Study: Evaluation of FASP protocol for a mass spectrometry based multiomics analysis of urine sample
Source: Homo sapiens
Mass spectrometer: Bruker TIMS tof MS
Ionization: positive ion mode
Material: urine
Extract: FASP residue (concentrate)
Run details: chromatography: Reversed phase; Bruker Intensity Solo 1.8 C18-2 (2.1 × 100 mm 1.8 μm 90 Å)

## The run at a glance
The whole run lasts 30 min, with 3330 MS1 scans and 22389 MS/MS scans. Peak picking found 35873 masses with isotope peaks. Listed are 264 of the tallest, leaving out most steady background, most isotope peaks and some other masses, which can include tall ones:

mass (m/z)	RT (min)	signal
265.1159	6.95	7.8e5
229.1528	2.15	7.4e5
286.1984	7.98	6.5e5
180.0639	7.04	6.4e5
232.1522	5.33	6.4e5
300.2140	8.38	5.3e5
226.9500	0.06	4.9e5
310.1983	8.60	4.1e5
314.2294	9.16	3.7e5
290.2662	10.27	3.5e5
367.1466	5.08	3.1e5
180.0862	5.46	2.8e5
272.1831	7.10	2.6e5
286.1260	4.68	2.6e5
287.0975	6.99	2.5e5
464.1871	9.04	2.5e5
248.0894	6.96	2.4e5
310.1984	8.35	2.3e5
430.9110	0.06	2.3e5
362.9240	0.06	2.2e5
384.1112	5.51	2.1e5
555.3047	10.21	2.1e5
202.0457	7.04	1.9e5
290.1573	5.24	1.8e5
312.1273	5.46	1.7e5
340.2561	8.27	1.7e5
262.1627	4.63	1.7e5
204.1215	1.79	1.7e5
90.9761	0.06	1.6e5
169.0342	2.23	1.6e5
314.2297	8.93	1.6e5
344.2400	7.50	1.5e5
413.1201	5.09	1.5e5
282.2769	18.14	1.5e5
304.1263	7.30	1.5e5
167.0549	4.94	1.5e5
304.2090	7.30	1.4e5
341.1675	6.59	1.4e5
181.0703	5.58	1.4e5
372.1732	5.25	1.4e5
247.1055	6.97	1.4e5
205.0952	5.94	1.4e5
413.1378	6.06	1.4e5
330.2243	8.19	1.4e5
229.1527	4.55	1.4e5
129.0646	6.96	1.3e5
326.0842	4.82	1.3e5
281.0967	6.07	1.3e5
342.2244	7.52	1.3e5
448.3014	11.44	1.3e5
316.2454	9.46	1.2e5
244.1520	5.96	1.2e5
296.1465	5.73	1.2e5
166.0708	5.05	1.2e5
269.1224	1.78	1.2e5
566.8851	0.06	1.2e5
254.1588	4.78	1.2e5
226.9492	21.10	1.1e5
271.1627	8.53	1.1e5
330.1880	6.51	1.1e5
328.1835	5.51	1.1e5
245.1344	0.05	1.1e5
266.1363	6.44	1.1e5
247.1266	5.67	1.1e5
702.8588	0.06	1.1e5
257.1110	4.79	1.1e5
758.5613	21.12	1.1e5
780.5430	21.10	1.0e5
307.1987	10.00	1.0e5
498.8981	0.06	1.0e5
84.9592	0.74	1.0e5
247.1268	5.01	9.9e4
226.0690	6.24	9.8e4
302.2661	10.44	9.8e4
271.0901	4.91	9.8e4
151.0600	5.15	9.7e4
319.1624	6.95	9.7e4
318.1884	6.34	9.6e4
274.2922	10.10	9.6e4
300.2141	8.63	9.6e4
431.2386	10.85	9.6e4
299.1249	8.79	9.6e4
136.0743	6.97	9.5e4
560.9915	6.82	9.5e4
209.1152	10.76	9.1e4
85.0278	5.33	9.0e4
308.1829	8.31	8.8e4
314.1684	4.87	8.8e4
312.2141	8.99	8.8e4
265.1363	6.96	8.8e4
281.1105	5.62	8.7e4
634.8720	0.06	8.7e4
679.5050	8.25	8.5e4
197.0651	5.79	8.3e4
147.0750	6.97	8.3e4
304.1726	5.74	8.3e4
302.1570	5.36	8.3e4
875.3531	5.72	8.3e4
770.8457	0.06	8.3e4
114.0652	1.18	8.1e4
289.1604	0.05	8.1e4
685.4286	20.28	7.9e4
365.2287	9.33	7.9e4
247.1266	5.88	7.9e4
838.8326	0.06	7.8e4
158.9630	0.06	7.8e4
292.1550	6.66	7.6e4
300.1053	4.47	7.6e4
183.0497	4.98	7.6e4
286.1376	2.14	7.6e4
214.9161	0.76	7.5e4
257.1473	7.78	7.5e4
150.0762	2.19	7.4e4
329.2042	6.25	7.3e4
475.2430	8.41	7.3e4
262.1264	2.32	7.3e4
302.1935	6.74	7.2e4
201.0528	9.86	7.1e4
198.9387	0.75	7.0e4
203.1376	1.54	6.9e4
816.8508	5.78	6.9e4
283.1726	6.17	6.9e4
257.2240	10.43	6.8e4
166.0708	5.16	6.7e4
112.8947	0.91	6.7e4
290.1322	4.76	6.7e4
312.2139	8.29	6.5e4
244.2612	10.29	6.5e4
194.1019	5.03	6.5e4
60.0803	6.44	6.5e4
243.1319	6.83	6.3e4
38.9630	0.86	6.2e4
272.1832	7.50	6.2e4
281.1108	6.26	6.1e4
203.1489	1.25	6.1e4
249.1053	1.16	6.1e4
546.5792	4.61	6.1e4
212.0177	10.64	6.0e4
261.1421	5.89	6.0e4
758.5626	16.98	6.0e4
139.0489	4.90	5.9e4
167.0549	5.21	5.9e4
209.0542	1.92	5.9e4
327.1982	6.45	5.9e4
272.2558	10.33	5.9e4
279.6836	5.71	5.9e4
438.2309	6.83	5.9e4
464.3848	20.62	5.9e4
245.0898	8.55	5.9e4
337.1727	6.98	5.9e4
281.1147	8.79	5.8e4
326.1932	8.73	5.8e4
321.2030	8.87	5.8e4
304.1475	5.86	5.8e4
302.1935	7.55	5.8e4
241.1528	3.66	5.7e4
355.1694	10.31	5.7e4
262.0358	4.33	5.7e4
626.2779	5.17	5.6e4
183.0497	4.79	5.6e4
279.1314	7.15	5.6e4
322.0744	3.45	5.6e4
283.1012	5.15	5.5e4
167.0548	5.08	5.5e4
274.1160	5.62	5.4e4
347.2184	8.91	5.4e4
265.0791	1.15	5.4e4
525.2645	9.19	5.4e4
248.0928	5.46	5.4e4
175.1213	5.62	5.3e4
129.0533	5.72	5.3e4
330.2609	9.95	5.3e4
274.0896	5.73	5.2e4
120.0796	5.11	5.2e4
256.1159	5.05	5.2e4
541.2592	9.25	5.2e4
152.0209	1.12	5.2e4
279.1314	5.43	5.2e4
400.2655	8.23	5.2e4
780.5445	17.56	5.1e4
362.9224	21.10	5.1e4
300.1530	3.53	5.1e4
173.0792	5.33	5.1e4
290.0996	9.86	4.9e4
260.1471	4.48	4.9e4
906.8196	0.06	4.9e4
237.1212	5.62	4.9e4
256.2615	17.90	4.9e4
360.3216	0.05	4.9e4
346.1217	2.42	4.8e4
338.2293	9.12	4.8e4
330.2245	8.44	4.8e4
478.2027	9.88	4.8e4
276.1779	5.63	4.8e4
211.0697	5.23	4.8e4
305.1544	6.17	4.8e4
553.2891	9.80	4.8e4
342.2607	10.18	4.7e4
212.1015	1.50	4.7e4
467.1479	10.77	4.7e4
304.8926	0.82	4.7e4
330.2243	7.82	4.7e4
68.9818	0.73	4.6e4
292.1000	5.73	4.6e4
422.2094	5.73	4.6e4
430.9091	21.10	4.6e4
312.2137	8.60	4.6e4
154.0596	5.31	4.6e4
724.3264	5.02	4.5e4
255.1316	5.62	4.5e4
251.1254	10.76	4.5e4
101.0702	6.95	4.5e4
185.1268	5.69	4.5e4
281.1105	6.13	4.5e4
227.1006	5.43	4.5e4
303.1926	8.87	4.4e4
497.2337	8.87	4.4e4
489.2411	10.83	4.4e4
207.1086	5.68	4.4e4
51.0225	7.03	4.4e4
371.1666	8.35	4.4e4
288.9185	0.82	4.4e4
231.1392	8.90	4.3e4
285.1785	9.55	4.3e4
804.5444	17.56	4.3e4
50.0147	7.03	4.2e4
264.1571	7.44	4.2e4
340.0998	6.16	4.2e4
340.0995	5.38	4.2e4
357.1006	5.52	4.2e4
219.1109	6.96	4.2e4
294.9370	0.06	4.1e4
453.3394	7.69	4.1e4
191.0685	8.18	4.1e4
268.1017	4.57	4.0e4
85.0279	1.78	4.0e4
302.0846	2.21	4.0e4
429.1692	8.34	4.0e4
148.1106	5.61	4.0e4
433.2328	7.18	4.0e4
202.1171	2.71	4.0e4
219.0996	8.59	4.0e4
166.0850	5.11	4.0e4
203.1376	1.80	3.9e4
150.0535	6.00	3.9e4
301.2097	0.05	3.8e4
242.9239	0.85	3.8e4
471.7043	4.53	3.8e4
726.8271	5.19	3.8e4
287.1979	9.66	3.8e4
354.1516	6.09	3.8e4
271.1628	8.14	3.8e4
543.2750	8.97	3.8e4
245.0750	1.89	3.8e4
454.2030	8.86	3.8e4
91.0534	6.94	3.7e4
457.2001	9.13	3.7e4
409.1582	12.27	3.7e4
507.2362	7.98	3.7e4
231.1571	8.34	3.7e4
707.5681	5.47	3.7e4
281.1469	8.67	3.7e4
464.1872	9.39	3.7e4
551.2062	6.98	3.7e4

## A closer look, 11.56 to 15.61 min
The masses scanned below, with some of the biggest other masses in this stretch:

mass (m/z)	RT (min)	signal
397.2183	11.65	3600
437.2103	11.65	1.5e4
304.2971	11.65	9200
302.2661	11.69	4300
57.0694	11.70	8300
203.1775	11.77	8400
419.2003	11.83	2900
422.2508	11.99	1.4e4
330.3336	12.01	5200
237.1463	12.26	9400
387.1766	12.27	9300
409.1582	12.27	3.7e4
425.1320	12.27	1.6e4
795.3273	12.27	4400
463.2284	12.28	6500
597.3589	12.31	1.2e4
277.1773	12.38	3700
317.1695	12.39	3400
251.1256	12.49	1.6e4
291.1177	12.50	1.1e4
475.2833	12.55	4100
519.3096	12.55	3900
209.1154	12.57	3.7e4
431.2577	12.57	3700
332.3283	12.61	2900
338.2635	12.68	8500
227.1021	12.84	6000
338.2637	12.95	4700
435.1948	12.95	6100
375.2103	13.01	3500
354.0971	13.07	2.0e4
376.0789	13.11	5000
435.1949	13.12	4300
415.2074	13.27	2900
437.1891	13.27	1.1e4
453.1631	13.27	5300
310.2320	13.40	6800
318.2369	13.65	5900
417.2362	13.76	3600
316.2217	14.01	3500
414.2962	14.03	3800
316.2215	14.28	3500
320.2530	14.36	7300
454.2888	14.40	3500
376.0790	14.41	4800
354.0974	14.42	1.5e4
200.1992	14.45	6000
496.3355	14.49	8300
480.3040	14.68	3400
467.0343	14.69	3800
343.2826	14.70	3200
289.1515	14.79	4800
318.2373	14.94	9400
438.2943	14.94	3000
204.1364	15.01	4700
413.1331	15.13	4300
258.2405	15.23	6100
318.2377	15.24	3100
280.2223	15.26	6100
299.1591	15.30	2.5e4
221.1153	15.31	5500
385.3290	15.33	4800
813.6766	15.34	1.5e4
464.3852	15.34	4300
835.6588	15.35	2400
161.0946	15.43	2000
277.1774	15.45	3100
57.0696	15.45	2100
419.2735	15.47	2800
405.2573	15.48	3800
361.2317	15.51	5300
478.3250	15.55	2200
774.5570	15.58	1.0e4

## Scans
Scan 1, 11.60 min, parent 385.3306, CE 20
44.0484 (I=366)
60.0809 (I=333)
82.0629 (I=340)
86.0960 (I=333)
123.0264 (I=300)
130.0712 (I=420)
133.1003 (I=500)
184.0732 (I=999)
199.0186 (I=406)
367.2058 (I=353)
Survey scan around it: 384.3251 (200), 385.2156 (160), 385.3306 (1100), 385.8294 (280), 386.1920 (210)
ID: Fragments with one fitting formula: 133.1003 C10H13+, 86.0960 C5H12N+. The spectrum may be mixed.

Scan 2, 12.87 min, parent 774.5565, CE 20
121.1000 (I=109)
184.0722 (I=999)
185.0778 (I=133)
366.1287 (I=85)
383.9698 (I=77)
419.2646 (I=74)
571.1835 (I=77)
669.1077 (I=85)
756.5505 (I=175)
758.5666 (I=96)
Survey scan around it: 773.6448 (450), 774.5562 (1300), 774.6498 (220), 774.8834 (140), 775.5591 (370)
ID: Likely the lipid PC 34:2;O (C42H80NO9P, [M+H]+).
Peak assignments: 756.5505: C42H79NO8P+ (loss of H2O); 366.1287: C14H25NO8P+; 184.0722: C5H15NO4P+; 121.1000: C9H13+

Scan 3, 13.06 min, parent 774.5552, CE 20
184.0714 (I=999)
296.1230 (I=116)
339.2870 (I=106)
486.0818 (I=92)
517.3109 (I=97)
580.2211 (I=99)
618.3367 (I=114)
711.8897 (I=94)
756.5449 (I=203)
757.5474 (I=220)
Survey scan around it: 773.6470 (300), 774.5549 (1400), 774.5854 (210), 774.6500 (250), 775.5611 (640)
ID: Tentative composition C42H81NO9P+. A better scan would help confirm this.
Peak assignments: 339.2870: C21H39O3+; 296.1230: C11H23NO6P+; 184.0714: C5H15NO4P+

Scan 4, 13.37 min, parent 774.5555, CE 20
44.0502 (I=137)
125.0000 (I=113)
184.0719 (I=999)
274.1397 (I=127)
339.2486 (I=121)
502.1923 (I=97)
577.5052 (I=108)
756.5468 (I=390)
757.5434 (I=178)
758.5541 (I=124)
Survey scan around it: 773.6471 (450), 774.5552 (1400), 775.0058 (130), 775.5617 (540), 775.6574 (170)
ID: Tentatively the lipid PC 34:2;O (C42H80NO9P, [M+H]+).
Peak assignments: 756.5468: C42H79NO8P+ (loss of H2O); 274.1397: C9H25NO6P+; 184.0719: C5H15NO4P+

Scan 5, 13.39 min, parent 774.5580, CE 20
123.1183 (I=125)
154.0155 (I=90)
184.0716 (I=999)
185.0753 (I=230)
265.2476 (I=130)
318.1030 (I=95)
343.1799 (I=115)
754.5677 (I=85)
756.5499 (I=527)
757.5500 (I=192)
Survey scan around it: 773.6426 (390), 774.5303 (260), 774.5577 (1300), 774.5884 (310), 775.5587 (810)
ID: Tentative composition C42H81NO9P+. The spectrum may be mixed.
Peak assignments: 756.5499: C42H79NO8P+ (loss of H2O); 184.0716: C5H15NO4P+

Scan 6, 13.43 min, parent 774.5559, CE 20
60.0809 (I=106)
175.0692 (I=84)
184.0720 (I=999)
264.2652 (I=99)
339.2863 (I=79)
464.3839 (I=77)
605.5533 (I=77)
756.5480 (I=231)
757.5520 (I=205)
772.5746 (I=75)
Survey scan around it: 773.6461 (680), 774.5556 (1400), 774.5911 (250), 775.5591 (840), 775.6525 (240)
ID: Likely the lipid PC 34:2;O (C42H80NO9P, [M+H]+).
Peak assignments: 756.5480: C42H79NO8P+ (loss of H2O); 464.3839: C25H55NO4P+; 339.2863: C21H39O3+; 184.0720: C5H15NO4P+; 60.0809: C3H10N+

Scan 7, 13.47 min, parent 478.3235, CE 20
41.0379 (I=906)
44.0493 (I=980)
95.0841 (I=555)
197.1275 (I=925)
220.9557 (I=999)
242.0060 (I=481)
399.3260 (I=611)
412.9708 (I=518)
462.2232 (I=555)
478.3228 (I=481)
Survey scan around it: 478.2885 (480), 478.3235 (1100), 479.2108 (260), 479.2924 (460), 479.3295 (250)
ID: Fragments with one fitting formula: 44.0493 C2H6N+, 41.0379 C3H5+.

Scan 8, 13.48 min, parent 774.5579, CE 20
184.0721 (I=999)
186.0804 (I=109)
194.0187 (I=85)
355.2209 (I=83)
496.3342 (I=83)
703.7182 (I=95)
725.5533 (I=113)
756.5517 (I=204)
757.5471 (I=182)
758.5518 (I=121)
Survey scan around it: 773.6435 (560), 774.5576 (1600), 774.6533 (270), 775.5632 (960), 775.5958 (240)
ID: Likely the lipid PC 34:2;O (C42H80NO9P, [M+H]+).
Peak assignments: 355.2209: C16H36O6P+; 184.0721: C5H15NO4P+

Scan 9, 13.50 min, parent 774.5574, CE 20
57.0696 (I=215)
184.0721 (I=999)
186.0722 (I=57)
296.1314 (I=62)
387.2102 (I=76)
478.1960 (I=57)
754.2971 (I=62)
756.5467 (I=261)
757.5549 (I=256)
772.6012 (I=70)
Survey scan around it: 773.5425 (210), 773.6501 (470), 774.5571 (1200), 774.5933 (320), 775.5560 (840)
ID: Likely the lipid PC 34:2;O (C42H80NO9P, [M+H]+).
Peak assignments: 757.5549: C42H80NO8P+•; 756.5467: C42H79NO8P+ (loss of H2O); 387.2102: C16H36O8P+; 184.0721: C5H15NO4P+; 57.0696: C4H9+

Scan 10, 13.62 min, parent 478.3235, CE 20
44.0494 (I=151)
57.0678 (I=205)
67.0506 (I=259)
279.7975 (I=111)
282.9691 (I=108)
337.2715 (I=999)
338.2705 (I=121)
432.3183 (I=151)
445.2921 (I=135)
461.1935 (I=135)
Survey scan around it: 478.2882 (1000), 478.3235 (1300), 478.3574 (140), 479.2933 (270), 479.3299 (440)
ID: Fragments with one fitting formula: 44.0494 C2H6N+. Tentative formulas, best first: C26H44N3O5+, score 0.11. The spectrum may be mixed.

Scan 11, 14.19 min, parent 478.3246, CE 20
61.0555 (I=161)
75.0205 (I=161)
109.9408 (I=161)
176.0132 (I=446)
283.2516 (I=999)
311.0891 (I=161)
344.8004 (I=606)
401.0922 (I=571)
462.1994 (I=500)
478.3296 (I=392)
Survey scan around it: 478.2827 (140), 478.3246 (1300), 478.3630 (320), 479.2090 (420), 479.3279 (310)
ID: Tentative composition C24H49NO6P+. Some main peaks are unassigned, so the spectrum may be mixed.

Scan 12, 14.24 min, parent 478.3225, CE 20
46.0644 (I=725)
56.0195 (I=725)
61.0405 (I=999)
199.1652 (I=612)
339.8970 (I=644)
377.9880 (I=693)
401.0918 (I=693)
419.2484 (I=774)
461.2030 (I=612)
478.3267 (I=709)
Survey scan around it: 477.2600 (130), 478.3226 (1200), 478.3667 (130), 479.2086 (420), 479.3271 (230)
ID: Fragments with one fitting formula: 46.0644 C2H8N+.

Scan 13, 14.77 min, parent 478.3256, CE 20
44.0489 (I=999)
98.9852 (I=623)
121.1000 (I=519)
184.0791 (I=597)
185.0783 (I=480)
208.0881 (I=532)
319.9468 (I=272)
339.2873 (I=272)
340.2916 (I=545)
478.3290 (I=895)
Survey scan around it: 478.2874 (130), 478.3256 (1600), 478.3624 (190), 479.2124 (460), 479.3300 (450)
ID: Fragments with one fitting formula: 121.1000 C9H13+, 44.0489 C2H6N+.

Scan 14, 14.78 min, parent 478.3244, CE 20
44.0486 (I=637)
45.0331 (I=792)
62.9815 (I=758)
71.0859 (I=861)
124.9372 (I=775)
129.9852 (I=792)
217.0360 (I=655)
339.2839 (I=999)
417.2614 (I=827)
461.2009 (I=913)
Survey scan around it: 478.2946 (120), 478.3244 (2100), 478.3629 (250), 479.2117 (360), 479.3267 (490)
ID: Tentative composition C24H49NO6P+. Another ion of the same compound would help confirm this.

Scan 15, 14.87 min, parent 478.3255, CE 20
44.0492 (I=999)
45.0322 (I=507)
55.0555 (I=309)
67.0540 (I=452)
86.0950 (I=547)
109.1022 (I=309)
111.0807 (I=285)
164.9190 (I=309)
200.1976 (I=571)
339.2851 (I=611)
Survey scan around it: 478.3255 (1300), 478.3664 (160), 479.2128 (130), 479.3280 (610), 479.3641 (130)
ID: Fragments with one fitting formula: 67.0540 C5H7+, 44.0492 C2H6N+.

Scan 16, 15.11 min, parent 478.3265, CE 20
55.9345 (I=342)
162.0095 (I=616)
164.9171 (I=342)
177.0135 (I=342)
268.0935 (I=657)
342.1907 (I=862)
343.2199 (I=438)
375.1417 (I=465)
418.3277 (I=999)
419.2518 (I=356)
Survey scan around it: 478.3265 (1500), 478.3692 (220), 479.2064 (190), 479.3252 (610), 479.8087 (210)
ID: Tentative composition C24H49NO6P+. A better scan would help confirm this.

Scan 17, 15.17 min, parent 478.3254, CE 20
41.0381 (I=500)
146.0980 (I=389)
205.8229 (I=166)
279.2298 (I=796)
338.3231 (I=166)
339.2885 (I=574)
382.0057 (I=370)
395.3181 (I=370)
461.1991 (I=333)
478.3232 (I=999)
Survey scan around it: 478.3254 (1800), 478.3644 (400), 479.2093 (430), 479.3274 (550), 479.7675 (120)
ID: Tentative composition C24H49NO6P+. A better scan would help confirm this.

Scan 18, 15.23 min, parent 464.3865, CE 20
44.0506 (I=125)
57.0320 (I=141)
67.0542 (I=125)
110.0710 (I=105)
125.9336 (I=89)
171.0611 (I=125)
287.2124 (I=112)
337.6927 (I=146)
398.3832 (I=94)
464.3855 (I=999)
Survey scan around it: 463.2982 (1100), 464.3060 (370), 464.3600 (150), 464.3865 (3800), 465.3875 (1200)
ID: Fragments with one fitting formula: 110.0710 C5H8N3+, 67.0542 C5H7+. Commonly read as 110.0710 (histidine immonium), though other structures fit.

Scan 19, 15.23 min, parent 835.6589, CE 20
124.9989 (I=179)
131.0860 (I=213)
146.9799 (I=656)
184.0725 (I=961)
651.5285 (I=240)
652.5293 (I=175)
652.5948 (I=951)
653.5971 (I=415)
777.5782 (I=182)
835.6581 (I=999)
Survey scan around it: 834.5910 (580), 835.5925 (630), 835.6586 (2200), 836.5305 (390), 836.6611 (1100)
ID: Tentative composition C47H93N2NaO6P+. Class: Sphingolipids. Another ion of the same compound would help confirm this.
Peak assignments: 835.6581: C47H93N2NaO6P+ (precursor); 652.5948: C42H79NNaO2+ (loss of C5H14NO4P)

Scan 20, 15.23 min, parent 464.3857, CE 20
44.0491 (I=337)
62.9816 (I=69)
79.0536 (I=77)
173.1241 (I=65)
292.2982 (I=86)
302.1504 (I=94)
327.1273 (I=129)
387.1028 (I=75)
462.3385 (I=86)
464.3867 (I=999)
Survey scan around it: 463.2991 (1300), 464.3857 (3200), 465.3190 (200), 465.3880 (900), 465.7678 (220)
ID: Fragments with one fitting formula: 79.0536 C6H7+, 44.0491 C2H6N+.

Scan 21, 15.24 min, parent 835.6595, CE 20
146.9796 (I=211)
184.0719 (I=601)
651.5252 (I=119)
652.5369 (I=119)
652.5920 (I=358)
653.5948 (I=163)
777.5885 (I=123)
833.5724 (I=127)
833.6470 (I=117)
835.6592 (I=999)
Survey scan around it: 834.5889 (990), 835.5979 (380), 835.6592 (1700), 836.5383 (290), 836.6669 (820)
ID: Tentative composition C47H93N2NaO6P+. Class: Sphingolipids. Another ion of the same compound would help confirm this.

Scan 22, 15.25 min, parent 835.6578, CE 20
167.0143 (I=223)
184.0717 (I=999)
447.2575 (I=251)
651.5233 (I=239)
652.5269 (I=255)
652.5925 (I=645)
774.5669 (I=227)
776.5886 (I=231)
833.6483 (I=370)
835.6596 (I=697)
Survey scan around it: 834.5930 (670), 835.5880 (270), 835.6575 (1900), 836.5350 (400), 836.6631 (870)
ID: Tentative composition C47H93N2NaO6P+. Another ion of the same compound would help confirm this.

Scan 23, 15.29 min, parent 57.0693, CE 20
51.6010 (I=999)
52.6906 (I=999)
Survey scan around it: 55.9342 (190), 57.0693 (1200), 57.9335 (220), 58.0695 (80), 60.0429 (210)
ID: Tentative composition C4H9+. May be an in-source fragment. Some main peaks are unassigned, so the spectrum may be mixed.

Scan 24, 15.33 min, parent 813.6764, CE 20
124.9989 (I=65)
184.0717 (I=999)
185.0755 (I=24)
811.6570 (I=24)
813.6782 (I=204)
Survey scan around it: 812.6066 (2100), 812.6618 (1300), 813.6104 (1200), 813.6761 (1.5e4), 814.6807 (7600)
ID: Level 3: SM 42:2;O2 | C47H93N2O6P | [M+H]+.
Peak assignments: 813.6782: C47H94N2O6P+ (precursor); 184.0717: C5H15NO4P+; 124.9989: C2H6O4P+

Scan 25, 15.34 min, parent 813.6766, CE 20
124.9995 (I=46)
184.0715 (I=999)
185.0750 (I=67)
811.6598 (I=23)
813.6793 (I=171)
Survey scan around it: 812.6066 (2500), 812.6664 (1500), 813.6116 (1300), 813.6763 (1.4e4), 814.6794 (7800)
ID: Lipid: SM 42:2;O2 (C47H93N2O6P, [M+H]+).
Peak assignments: 813.6793: C47H94N2O6P+ (precursor); 184.0715: C5H15NO4P+; 124.9995: C2H6O4P+

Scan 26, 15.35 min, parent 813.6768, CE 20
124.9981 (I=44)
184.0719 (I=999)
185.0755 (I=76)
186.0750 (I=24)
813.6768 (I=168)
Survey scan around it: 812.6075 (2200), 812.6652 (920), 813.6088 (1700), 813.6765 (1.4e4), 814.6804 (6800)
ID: Fragments are those of a sphingomyelin. Mass fits SM 42:2;O2, C47H93N2O6P, as [M+H]+.
Peak assignments: 813.6768: C47H94N2O6P+ (precursor); 184.0719: C5H15NO4P+

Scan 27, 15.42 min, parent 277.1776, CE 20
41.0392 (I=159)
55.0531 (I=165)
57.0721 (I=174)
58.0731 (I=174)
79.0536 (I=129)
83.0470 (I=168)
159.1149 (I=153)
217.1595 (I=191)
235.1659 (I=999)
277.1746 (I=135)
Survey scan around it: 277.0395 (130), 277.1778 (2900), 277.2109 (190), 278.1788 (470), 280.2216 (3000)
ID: Tentative composition C17H25O3+. A better scan would help confirm this. Some main peaks are unassigned, so the spectrum may be mixed.

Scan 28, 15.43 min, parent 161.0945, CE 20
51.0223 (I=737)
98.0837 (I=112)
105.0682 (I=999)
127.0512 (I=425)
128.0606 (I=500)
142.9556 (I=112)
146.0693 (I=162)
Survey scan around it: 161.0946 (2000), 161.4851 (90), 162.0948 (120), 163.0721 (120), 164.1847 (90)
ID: Tentative composition C11H13O+. This spectrum alone may not be enough to confirm it.
Peak assignments: 128.0606: C10H8+•; 105.0682: C8H9+ (loss of C3H4O); 51.0223: C4H3+ (loss of C7H10O)

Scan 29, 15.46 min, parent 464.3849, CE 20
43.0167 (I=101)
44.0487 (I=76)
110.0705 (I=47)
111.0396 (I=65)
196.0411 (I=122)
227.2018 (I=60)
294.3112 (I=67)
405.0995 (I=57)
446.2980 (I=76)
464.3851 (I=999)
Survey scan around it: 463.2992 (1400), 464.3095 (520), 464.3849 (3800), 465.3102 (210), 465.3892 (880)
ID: Fragments with one fitting formula: 110.0705 C5H8N3+, 44.0487 C2H6N+. Commonly read as 110.0705 (histidine immonium), though other structures fit.

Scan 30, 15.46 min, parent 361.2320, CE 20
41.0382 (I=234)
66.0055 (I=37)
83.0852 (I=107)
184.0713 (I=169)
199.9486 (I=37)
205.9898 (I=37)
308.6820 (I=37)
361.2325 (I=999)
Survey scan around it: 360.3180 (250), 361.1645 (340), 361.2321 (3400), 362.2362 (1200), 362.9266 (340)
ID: Fragments with one fitting formula: 83.0852 C6H11+, 41.0382 C3H5+.

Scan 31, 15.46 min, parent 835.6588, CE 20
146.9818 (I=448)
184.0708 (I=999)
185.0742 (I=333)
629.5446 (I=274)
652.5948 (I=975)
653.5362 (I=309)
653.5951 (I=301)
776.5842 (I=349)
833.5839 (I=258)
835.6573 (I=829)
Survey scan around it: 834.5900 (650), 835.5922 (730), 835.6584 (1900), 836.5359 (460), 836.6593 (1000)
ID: Tentative composition C47H93N2NaO6P+.

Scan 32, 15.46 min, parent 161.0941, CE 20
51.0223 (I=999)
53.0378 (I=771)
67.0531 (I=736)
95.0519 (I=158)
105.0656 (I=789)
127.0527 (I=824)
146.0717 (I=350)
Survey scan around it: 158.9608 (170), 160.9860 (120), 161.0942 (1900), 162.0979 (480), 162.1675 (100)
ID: Fragments with one fitting formula: 53.0378 C4H5+, 51.0223 C4H3+.

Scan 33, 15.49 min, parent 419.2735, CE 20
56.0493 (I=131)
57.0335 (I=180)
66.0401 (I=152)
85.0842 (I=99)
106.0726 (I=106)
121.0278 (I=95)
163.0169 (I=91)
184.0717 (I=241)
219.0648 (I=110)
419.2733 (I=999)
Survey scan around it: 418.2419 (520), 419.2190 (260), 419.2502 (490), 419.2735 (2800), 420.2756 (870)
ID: Fragments with one fitting formula: 57.0335 C3H5O+, 56.0493 C3H6N+.

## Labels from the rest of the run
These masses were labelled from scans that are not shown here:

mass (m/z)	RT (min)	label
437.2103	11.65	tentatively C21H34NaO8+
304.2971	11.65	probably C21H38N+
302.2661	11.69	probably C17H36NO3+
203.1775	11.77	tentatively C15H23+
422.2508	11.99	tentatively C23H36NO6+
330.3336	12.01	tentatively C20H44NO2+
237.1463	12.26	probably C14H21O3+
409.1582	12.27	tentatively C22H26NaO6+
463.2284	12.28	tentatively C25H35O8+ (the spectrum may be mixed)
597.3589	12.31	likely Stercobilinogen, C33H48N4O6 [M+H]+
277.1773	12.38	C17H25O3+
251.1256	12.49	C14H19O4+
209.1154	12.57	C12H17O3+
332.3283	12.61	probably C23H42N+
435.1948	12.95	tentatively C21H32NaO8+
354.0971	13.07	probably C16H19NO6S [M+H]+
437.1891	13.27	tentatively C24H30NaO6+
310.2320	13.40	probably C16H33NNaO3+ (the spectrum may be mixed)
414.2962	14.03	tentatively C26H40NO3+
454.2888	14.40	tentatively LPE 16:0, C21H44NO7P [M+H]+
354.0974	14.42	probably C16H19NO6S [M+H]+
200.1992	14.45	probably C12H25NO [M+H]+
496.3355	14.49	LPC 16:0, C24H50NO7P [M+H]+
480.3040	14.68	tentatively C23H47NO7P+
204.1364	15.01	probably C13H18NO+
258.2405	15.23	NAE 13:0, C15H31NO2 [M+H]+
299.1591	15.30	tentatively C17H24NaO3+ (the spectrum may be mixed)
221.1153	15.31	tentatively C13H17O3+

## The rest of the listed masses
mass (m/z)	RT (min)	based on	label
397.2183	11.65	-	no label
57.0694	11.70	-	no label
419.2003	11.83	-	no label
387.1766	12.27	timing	probably [M+H]+ of the molecule that gives 409.1582 (tentatively C22H26O6)
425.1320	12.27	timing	probably [M+K]+ of the molecule that gives 409.1582 (tentatively C22H26O6)
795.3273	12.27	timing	probably [2M+Na]+ of the molecule that gives 409.1582 (tentatively C22H26O6)
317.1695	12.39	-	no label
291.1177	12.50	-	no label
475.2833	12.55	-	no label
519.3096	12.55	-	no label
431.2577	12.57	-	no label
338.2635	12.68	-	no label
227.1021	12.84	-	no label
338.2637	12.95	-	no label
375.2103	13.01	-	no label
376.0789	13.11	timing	probably [M+Na]+ of the molecule that gives 354.0971 (C16H19NO6S)
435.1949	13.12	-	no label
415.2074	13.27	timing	probably [M+H]+ of the molecule that gives 437.1891 (tentatively C24H30O6)
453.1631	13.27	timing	probably [M+K]+ of the molecule that gives 437.1891 (tentatively C24H30O6)
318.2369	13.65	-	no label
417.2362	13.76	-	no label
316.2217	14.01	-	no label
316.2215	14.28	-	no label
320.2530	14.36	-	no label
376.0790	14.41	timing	probably [M+Na]+ of the molecule that gives 354.0974 (C16H19NO6S)
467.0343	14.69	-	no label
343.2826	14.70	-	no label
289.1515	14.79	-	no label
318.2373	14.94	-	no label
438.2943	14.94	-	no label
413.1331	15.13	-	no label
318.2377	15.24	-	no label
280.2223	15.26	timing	probably [M+Na]+ of the molecule that gives 258.2405 (NAE 13:0)
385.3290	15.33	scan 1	no label
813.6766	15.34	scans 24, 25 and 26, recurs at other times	SM 42:2;O2, C47H93N2O6P [M+H]+ (perhaps background, or a peak's tail)
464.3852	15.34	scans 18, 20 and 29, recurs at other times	no label (perhaps background, or a peak's tail)
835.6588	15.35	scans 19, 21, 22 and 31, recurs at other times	tentatively C47H93N2NaO6P+ (perhaps background, or a peak's tail)
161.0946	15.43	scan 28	tentatively C11H13O+
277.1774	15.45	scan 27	tentatively C17H25O3+ (the spectrum may be mixed)
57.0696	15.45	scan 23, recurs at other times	tentatively C4H9+ (the spectrum may be mixed) (perhaps background, or a peak's tail)
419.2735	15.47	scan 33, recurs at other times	no label (perhaps background, or a peak's tail)
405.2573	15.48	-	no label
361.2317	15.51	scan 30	no label
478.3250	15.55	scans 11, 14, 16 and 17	tentatively C24H49NO6P+ (the spectrum may be mixed)
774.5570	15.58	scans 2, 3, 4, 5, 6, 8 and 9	likely PC 34:2;O, C42H80NO9P [M+H]+

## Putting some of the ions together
- At 12.27 min, 4 masses probably come from one molecule, C22H26O6: 409.1582 [M+Na]+, 387.1766 [M+H]+, 425.1320 [M+K]+ and 795.3273 [2M+Na]+.
- At 13.07 min, 2 masses probably come from one molecule, C16H19NO6S: 354.0971 [M+H]+ and 376.0789 [M+Na]+.
- At 13.27 min, 3 masses probably come from one molecule, C24H30O6: 437.1891 [M+Na]+, 415.2074 [M+H]+ and 453.1631 [M+K]+.
- At 14.42 min, 2 masses probably come from one molecule, C16H19NO6S: 354.0974 [M+H]+ and 376.0790 [M+Na]+.
- At 15.23 min, 2 masses probably come from one molecule, NAE 13:0 (C15H31NO2): 258.2405 [M+H]+ and 280.2223 [M+Na]+.